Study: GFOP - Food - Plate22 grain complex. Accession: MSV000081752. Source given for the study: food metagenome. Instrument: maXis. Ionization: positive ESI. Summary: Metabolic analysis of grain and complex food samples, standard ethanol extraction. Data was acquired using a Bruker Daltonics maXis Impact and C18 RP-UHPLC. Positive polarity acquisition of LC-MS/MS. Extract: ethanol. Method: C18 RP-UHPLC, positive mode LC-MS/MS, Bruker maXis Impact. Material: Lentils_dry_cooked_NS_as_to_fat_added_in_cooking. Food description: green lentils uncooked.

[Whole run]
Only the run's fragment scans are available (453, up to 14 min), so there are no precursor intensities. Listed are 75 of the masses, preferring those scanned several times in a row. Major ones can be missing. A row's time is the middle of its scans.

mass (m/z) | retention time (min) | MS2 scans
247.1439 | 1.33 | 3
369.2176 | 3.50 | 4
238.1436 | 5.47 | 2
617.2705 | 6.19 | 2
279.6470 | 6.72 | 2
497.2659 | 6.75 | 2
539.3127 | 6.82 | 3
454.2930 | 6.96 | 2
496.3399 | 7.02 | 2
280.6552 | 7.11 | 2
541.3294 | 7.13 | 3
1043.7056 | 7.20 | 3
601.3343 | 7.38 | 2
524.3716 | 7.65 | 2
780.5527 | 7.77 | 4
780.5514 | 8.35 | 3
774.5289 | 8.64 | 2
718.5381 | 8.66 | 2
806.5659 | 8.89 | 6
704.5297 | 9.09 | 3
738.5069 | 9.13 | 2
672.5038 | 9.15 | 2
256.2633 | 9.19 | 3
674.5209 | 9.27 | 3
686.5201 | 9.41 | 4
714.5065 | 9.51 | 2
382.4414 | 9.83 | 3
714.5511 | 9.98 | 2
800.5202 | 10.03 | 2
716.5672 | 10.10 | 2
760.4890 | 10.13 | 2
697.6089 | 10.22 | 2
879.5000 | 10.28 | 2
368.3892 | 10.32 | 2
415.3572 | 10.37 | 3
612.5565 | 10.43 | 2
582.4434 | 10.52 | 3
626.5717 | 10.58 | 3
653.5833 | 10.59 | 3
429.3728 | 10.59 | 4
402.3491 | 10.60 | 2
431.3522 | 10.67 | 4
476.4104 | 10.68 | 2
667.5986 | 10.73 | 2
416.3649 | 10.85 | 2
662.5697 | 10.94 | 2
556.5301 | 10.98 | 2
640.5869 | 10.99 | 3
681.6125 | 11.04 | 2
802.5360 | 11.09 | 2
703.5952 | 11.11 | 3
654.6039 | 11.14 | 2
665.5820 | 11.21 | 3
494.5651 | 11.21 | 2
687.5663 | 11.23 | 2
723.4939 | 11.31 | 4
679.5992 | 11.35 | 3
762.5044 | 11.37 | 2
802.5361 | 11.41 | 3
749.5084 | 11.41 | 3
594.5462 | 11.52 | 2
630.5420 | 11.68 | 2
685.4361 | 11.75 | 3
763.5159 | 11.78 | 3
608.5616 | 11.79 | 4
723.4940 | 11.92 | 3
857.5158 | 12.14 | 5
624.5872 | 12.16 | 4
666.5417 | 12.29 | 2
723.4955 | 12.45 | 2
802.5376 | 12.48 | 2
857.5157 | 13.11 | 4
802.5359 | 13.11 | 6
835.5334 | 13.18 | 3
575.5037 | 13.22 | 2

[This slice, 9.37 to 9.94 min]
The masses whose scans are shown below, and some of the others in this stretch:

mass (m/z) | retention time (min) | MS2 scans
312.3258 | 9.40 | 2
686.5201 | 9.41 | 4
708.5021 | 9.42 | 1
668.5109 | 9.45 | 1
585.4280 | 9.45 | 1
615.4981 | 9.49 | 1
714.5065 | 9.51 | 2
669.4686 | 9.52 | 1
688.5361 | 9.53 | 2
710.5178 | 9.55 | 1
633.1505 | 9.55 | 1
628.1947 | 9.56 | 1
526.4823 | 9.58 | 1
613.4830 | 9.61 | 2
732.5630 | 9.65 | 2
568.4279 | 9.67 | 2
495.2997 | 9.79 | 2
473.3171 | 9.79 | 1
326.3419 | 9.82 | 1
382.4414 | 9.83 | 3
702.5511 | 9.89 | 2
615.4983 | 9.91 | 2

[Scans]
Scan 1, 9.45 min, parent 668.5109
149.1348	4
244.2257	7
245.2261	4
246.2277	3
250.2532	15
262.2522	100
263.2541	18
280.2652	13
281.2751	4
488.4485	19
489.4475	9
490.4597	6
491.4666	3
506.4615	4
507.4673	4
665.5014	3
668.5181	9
A weak lead: HexCer 32:3;O2, C38H69NO8, [M+H]+.
Peak formulas, by exact mass:
- 250.2532 = C17H32N+
- 262.2522 = C18H32N+
- 280.2652 = C18H34NO+
- 488.4485 = C32H58NO2+
- 489.4475 = C36H57+
- 490.4597 = C32H60NO2+
- 668.5181 = C38H70NO8+ precursor

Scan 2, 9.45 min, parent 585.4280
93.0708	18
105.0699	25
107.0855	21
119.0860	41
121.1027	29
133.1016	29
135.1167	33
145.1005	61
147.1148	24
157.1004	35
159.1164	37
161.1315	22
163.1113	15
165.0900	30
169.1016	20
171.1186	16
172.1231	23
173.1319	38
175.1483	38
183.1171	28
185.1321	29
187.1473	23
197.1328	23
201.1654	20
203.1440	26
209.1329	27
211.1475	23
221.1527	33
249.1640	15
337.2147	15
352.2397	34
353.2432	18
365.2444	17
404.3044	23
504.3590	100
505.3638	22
Tentative composition C40H57O3+.
Structure candidates for C40H56O3 [M+H]+, most likely first:
- Antheraxanthin, CC(C=CC=C(C)C=CC1=C(C)CC(O)CC1(C)C)=CC=CC=C(C)C=CC=C(C)C=CC12OC1(C)CC(O)CC2(C)C (14%)
- capsanthin, CC(C=CC=C(C)C=CC(=O)C1(C)CC(O)CC1(C)C)=CC=CC=C(C)C=CC=C(C)C=CC1=C(C)CC(O)CC1(C)C (8%)
- Flavoxanthin, CC(C=CC=C(C)C=CC1C(C)=CC(O)CC1(C)C)=CC=CC=C(C)C=CC=C(C)C1C=C2C(C)(C)CC(O)CC2(C)O1 (4%)
- other (74%)
Peak formulas, by exact mass:
- 93.0708 = C7H9+
- 105.0699 = C8H9+
- 107.0855 = C8H11+
- 119.0860 = C9H11+
- 133.1016 = C10H13+
- 135.1167 = C10H15+
- 145.1005 = C11H13+
- 157.1004 = C12H13+
- 159.1164 = C12H15+
- 163.1113 = C11H15O+
- 169.1016 = C13H13+
- 173.1319 = C13H17+
- 175.1483 = C13H19+
- 183.1171 = C14H15+
- 185.1321 = C14H17+
- 187.1473 = C14H19+
- 197.1328 = C15H17+
- 203.1440 = C14H19O+
- 209.1329 = C16H17+
- 211.1475 = C16H19+
- 221.1527 = C14H21O2+
- 249.1640 = C19H21+
- 352.2397 = C24H32O2+•
- 504.3590 = C34H48O3+•

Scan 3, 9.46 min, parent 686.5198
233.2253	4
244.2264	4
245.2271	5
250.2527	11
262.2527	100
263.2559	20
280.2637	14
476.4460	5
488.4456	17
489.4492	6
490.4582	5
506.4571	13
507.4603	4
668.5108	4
A weak lead: HexCer 32:2;O3, C38H71NO9, [M+H]+.
Peak formulas, by exact mass:
- 244.2264 = C14H30NO2+
- 245.2271 = C18H29+
- 250.2527 = C17H32N+
- 262.2527 = C18H32N+
- 280.2637 = C18H34NO+
- 476.4460 = C31H58NO2+
- 488.4456 = C32H58NO2+
- 506.4571 = C32H60NO3+

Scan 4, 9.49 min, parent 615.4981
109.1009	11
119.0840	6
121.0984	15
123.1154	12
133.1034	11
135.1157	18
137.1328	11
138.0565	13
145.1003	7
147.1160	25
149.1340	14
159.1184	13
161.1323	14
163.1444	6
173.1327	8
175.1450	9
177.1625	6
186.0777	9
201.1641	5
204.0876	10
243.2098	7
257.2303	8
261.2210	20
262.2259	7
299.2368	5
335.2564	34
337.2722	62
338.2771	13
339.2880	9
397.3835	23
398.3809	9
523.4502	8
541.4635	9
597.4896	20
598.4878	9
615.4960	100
Mass differences fit H2O to 597.4896. Fragments with one fitting formula: 173.1327 C13H17+, 163.1444 C7H19N2O2+, 161.1323 C12H17+, 137.1328 C10H17+, 109.1009 C8H13+.

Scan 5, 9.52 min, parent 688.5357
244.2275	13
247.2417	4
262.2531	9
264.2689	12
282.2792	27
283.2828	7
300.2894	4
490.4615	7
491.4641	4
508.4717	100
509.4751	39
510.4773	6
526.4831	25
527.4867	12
A weak lead: HexCer 32:1;O3, C38H73NO9, [M+H]+.
Peak formulas, by exact mass:
- 244.2275 = C14H30NO2+
- 262.2531 = C18H32N+
- 264.2689 = C18H34N+
- 282.2792 = C18H36NO+
- 490.4615 = C32H60NO2+
- 491.4641 = C36H59+
- 508.4717 = C32H62NO3+
- 526.4831 = C32H64NO4+

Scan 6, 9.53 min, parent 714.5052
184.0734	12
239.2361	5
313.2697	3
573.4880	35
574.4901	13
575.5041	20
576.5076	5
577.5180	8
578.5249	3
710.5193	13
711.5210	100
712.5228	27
Ion formula C39H73NO8P+; adduct and structure open. Some main peaks are unassigned, so the spectrum may be mixed.

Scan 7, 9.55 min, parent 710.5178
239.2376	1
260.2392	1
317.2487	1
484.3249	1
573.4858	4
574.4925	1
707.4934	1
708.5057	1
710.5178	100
Comes out with scan 5, and together they fit one molecule, C38H73NO9, as [M+H]+ there and [M+Na]+ here. A weak lead: HexCer 32:1;O3, C38H73NO9, [M+Na]+. Another ion of the same compound would help confirm this.
Peak formulas, by exact mass:
- 239.2376 = C16H31O+
- 317.2487 = C21H33O2+
- 710.5178 = C38H73NNaO9+ precursor

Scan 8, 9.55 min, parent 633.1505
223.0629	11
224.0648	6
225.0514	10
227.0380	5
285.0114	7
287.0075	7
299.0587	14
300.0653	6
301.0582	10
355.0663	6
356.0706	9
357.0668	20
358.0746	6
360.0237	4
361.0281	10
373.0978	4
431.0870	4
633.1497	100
Reads as siloxane background ion.

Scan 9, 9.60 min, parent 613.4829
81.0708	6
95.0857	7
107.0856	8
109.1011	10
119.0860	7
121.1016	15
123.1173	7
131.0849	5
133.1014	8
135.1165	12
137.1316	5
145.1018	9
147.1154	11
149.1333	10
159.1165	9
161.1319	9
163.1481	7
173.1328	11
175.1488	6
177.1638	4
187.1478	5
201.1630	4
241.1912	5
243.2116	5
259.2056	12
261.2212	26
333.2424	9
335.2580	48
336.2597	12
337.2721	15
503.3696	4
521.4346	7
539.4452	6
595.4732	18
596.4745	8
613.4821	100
Ion C39H65O5+, likely [M+H]+ of C39H64O5; structure open. Class: Glycerolipids.
Peak formulas, by exact mass:
- 81.0708 = C6H9+
- 95.0857 = C7H11+
- 107.0856 = C8H11+
- 109.1011 = C8H13+
- 119.0860 = C9H11+
- 121.1016 = C9H13+
- 123.1173 = C9H15+
- 131.0849 = C10H11+
- 133.1014 = C10H13+
- 135.1165 = C10H15+
- 145.1018 = C11H13+
- 149.1333 = C11H17+
- 159.1165 = C12H15+
- 161.1319 = C12H17+
- 163.1481 = C12H19+
- 173.1328 = C13H17+
- 175.1488 = C13H19+
- 177.1638 = C13H21+
- 187.1478 = C14H19+
- 201.1630 = C15H21+
- 243.2116 = C18H27+
- 259.2056 = C18H27O+
- 261.2212 = C18H29O+
- 333.2424 = C21H33O3+
- 335.2580 = C21H35O3+
- 521.4346 = C36H57O2+ (C3H8O3 lost)
- 539.4452 = C36H59O3+ (C3H6O2 lost)
- 595.4732 = C39H63O4+ (H2O lost)
- 613.4821 = C39H65O5+ precursor

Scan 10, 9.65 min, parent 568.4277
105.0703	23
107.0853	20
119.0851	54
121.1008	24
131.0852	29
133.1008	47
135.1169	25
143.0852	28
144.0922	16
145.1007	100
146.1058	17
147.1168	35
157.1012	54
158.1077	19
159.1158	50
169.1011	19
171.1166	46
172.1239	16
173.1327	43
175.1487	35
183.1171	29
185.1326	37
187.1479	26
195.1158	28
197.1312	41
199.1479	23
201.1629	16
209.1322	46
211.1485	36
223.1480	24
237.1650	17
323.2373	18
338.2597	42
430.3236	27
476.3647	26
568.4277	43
Fragments with one fitting formula: 173.1327 C13H17+, 171.1166 C13H15+, 169.1011 C13H13+, 157.1012 C12H13+, 147.1168 C11H15+, 145.1007 C11H13+, 143.0852 C11H11+, 135.1169 C10H15+, 133.1008 C10H13+, 131.0852 C10H11+, 121.1008 C9H13+, 119.0851 C9H11+, 107.0853 C8H11+, 105.0703 C8H9+.

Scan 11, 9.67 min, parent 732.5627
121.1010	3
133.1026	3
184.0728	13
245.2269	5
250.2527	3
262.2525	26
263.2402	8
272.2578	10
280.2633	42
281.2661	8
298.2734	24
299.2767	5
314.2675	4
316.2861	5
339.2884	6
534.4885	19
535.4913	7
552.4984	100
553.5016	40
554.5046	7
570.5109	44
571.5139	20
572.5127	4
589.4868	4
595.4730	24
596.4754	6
Ion C40H78NO10+, likely [M+H]+ of C40H77NO10; structure open.
Peak formulas, by exact mass:
- 245.2269 = C18H29+
- 262.2525 = C18H32N+
- 272.2578 = C16H34NO2+
- 280.2633 = C18H34NO+
- 298.2734 = C18H36NO2+
- 316.2861 = C18H38NO3+
- 339.2884 = C21H39O3+
- 534.4885 = C34H64NO3+
- 552.4984 = C34H66NO4+
- 570.5109 = C34H68NO5+

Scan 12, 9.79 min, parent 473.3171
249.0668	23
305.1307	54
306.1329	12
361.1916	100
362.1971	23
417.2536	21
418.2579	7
Ion C29H46O3P+, likely [M+H]+ of C29H45O3P; structure open. Class: Benzene and substituted derivatives.
Structure candidates for C29H45O3P [M+H]+, most likely first:
- CC(C)(C)c1ccc(OP(C)(=O)Oc2ccc(C(C)(C)C)cc2C(C)(C)C)c(C(C)(C)C)c1 (25%)
- bis(2,4-ditert-butylphenyl) methyl phosphite, COP(Oc1ccc(C(C)(C)C)cc1C(C)(C)C)Oc1ccc(C(C)(C)C)cc1C(C)(C)C (14%)
- Cc1cc(C(C)(C)C)c(OP(O)Oc2ccc(C(C)(C)C)cc2C(C)(C)C)c(C(C)(C)C)c1 (11%)
- other (50%)
Peak formulas, by exact mass:
- 249.0668 = C13H14O3P+
- 305.1307 = C17H22O3P+
- 361.1916 = C21H30O3P+
- 417.2536 = C25H38O3P+ (C4H8 lost)

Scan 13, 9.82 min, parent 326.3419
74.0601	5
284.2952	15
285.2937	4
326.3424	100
Ion formula C21H44NO+; adduct and structure open.
Structure candidates for C21H43NO [M+H]+, most likely first:
- N-propan-2-yloctadecanamide, CCCCCCCCCCCCCCCCCC(=O)NC(C)C (27%)
- 16-methyl-N-propan-2-ylheptadecanamide, CC(C)CCCCCCCCCCCCCCC(=O)NC(C)C (5%)
- other (68%)
Peak formulas, by exact mass:
- 74.0601 = C3H8NO+
- 284.2952 = C18H38NO+ (C3H6 lost)
- 326.3424 = C21H44NO+ precursor

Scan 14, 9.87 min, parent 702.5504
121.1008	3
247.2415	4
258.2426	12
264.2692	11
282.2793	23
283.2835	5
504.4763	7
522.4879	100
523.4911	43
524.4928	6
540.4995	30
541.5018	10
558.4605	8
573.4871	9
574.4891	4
A weak lead: HexCer 33:1;O3, C39H75NO9, [M+H]+.
Peak formulas, by exact mass:
- 258.2426 = C15H32NO2+
- 264.2692 = C18H34N+
- 282.2793 = C18H36NO+
- 504.4763 = C33H62NO2+
- 522.4879 = C33H64NO3+
- 540.4995 = C33H66NO4+
- 573.4871 = C37H65O4+

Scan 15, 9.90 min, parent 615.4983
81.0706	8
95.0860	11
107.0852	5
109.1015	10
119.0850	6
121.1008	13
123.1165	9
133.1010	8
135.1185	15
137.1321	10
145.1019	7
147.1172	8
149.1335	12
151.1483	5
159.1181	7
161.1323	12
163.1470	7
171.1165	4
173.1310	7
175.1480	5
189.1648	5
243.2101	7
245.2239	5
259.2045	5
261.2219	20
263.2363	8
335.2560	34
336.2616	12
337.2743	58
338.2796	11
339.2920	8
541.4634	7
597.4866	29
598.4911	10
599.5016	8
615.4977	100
Tentative composition C39H67O5+.
Peak formulas, by exact mass:
- 81.0706 = C6H9+
- 95.0860 = C7H11+
- 107.0852 = C8H11+
- 109.1015 = C8H13+
- 119.0850 = C9H11+
- 121.1008 = C9H13+
- 123.1165 = C9H15+
- 133.1010 = C10H13+
- 137.1321 = C10H17+
- 145.1019 = C11H13+
- 147.1172 = C11H15+
- 149.1335 = C11H17+
- 151.1483 = C11H19+
- 161.1323 = C12H17+
- 171.1165 = C13H15+
- 175.1480 = C13H19+
- 189.1648 = C14H21+
- 243.2101 = C18H27+
- 259.2045 = C18H27O+
- 261.2219 = C18H29O+
- 263.2363 = C18H31O+
- 337.2743 = C21H37O3+
- 541.4634 = C36H61O3+ (C3H6O2 lost)
- 597.4866 = C39H65O4+ (H2O lost)
- 615.4977 = C39H67O5+ precursor

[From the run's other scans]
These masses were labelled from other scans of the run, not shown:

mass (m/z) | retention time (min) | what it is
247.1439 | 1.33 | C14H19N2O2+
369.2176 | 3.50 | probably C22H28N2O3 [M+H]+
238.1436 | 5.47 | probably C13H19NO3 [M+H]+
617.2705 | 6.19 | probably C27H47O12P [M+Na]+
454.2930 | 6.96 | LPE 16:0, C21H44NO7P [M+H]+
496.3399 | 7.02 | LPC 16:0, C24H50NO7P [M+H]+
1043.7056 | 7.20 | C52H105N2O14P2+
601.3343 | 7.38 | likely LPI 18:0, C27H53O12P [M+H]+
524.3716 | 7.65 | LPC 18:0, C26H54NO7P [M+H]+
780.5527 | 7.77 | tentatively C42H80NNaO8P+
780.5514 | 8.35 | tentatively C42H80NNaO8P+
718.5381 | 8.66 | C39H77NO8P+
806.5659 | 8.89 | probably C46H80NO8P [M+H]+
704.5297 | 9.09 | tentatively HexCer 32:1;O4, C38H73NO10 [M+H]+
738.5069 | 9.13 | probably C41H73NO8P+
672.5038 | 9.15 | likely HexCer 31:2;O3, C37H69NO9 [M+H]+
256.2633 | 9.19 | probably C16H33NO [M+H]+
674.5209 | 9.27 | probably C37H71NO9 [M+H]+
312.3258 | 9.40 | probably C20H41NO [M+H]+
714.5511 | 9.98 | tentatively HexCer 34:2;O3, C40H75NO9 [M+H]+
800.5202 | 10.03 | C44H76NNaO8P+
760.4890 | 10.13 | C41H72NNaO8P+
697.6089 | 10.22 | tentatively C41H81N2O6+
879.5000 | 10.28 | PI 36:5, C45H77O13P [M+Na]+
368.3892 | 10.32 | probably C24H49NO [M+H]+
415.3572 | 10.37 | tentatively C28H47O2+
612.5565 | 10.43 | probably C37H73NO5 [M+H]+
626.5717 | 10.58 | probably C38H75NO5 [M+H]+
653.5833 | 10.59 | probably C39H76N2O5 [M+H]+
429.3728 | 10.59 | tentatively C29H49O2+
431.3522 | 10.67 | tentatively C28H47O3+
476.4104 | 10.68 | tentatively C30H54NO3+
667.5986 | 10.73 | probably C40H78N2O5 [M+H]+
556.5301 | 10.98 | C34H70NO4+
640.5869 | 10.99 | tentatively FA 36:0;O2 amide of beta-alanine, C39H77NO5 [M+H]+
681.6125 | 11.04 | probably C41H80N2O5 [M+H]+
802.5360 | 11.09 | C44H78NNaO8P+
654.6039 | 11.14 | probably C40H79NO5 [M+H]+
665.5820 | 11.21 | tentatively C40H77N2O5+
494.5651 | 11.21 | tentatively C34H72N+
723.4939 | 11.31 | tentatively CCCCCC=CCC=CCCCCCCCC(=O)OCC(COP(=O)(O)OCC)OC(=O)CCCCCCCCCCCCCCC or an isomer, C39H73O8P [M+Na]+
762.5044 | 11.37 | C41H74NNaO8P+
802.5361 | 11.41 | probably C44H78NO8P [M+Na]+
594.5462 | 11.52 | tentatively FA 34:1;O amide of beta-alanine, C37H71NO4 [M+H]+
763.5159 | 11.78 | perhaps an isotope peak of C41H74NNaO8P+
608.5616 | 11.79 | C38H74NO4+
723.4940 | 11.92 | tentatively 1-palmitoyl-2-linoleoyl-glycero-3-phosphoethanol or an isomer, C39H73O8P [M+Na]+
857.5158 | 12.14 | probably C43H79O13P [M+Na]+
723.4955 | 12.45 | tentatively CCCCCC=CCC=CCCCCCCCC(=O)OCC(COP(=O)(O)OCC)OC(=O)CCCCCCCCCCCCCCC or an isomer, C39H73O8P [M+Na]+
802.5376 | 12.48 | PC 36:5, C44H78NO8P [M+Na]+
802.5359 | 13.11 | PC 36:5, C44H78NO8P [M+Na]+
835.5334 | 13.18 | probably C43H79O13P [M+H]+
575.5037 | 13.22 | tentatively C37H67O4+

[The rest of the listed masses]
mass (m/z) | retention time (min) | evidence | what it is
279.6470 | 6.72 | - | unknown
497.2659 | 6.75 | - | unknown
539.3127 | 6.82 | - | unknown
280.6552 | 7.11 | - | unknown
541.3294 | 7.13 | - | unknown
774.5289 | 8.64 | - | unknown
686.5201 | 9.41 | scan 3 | tentatively HexCer 32:2;O3, C38H71NO9 [M+H]+
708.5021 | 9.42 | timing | probably [M+Na]+ of the molecule that gives 686.5201 (tentatively HexCer 32:2;O3)
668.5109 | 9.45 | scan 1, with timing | tentatively HexCer 32:3;O2, C38H69NO8 [M+H]+, though it may just be [M+H-H2O]+ of the molecule that gives 686.5201 (tentatively HexCer 32:2;O3)
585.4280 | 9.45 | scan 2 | tentatively C40H57O3+
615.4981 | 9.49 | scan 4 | unknown
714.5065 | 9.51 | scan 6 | probably C39H73NO8P+ (the spectrum may be mixed)
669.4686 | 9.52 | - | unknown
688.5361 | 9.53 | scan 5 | tentatively HexCer 32:1;O3, C38H73NO9 [M+H]+
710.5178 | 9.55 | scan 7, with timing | probably [M+Na]+ of the molecule that gives 688.5361 (tentatively HexCer 32:1;O3)
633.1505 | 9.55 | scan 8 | probably a siloxane background ion
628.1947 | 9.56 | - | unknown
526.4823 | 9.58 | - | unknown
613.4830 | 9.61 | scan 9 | probably C39H64O5 [M+H]+
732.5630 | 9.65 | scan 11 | probably C40H77NO10 [M+H]+
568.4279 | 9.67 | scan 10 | unknown
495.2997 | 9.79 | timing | probably [M+Na]+ of the molecule that gives 473.3171 (C29H45O3P)
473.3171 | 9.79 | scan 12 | probably C29H45O3P [M+H]+
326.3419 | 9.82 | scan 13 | C21H44NO+
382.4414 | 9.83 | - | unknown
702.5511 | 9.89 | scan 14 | tentatively HexCer 33:1;O3, C39H75NO9 [M+H]+
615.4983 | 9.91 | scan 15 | tentatively C39H67O5+
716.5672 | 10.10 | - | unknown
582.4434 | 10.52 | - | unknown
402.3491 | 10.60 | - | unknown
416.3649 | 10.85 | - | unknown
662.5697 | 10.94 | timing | probably [M+Na]+ of the molecule that gives 640.5869 (tentatively FA 36:0;O2 amide of beta-alanine)
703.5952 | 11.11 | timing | probably [M+Na]+ of the molecule that gives 681.6125 (C41H80N2O5)
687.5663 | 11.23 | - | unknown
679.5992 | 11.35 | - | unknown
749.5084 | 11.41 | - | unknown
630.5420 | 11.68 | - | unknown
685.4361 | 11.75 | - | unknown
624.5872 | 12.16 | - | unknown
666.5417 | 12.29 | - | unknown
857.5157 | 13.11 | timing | probably [M+Na]+ of the molecule that gives 835.5334 (C43H79O13P)

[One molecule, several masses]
- At 9.41 min, 2 masses probably come from one molecule, tentatively HexCer 32:2;O3 (C38H71NO9): 686.5201 [M+H]+ and 708.5021 [M+Na]+.
- At 9.53 min, 2 masses probably come from one molecule, tentatively HexCer 32:1;O3 (C38H73NO9): 688.5361 [M+H]+ and 710.5178 [M+Na]+.
- At 9.79 min, 2 masses probably come from one molecule, C29H45O3P: 473.3171 [M+H]+ and 495.2997 [M+Na]+.
- At 10.99 min, 2 masses probably come from one molecule, tentatively FA 36:0;O2 amide of beta-alanine (C39H77NO5): 640.5869 [M+H]+ and 662.5697 [M+Na]+.
- At 11.04 min, 2 masses probably come from one molecule, C41H80N2O5: 681.6125 [M+H]+ and 703.5952 [M+Na]+.
- At 13.18 min, 2 masses probably come from one molecule, C43H79O13P: 835.5334 [M+H]+ and 857.5157 [M+Na]+.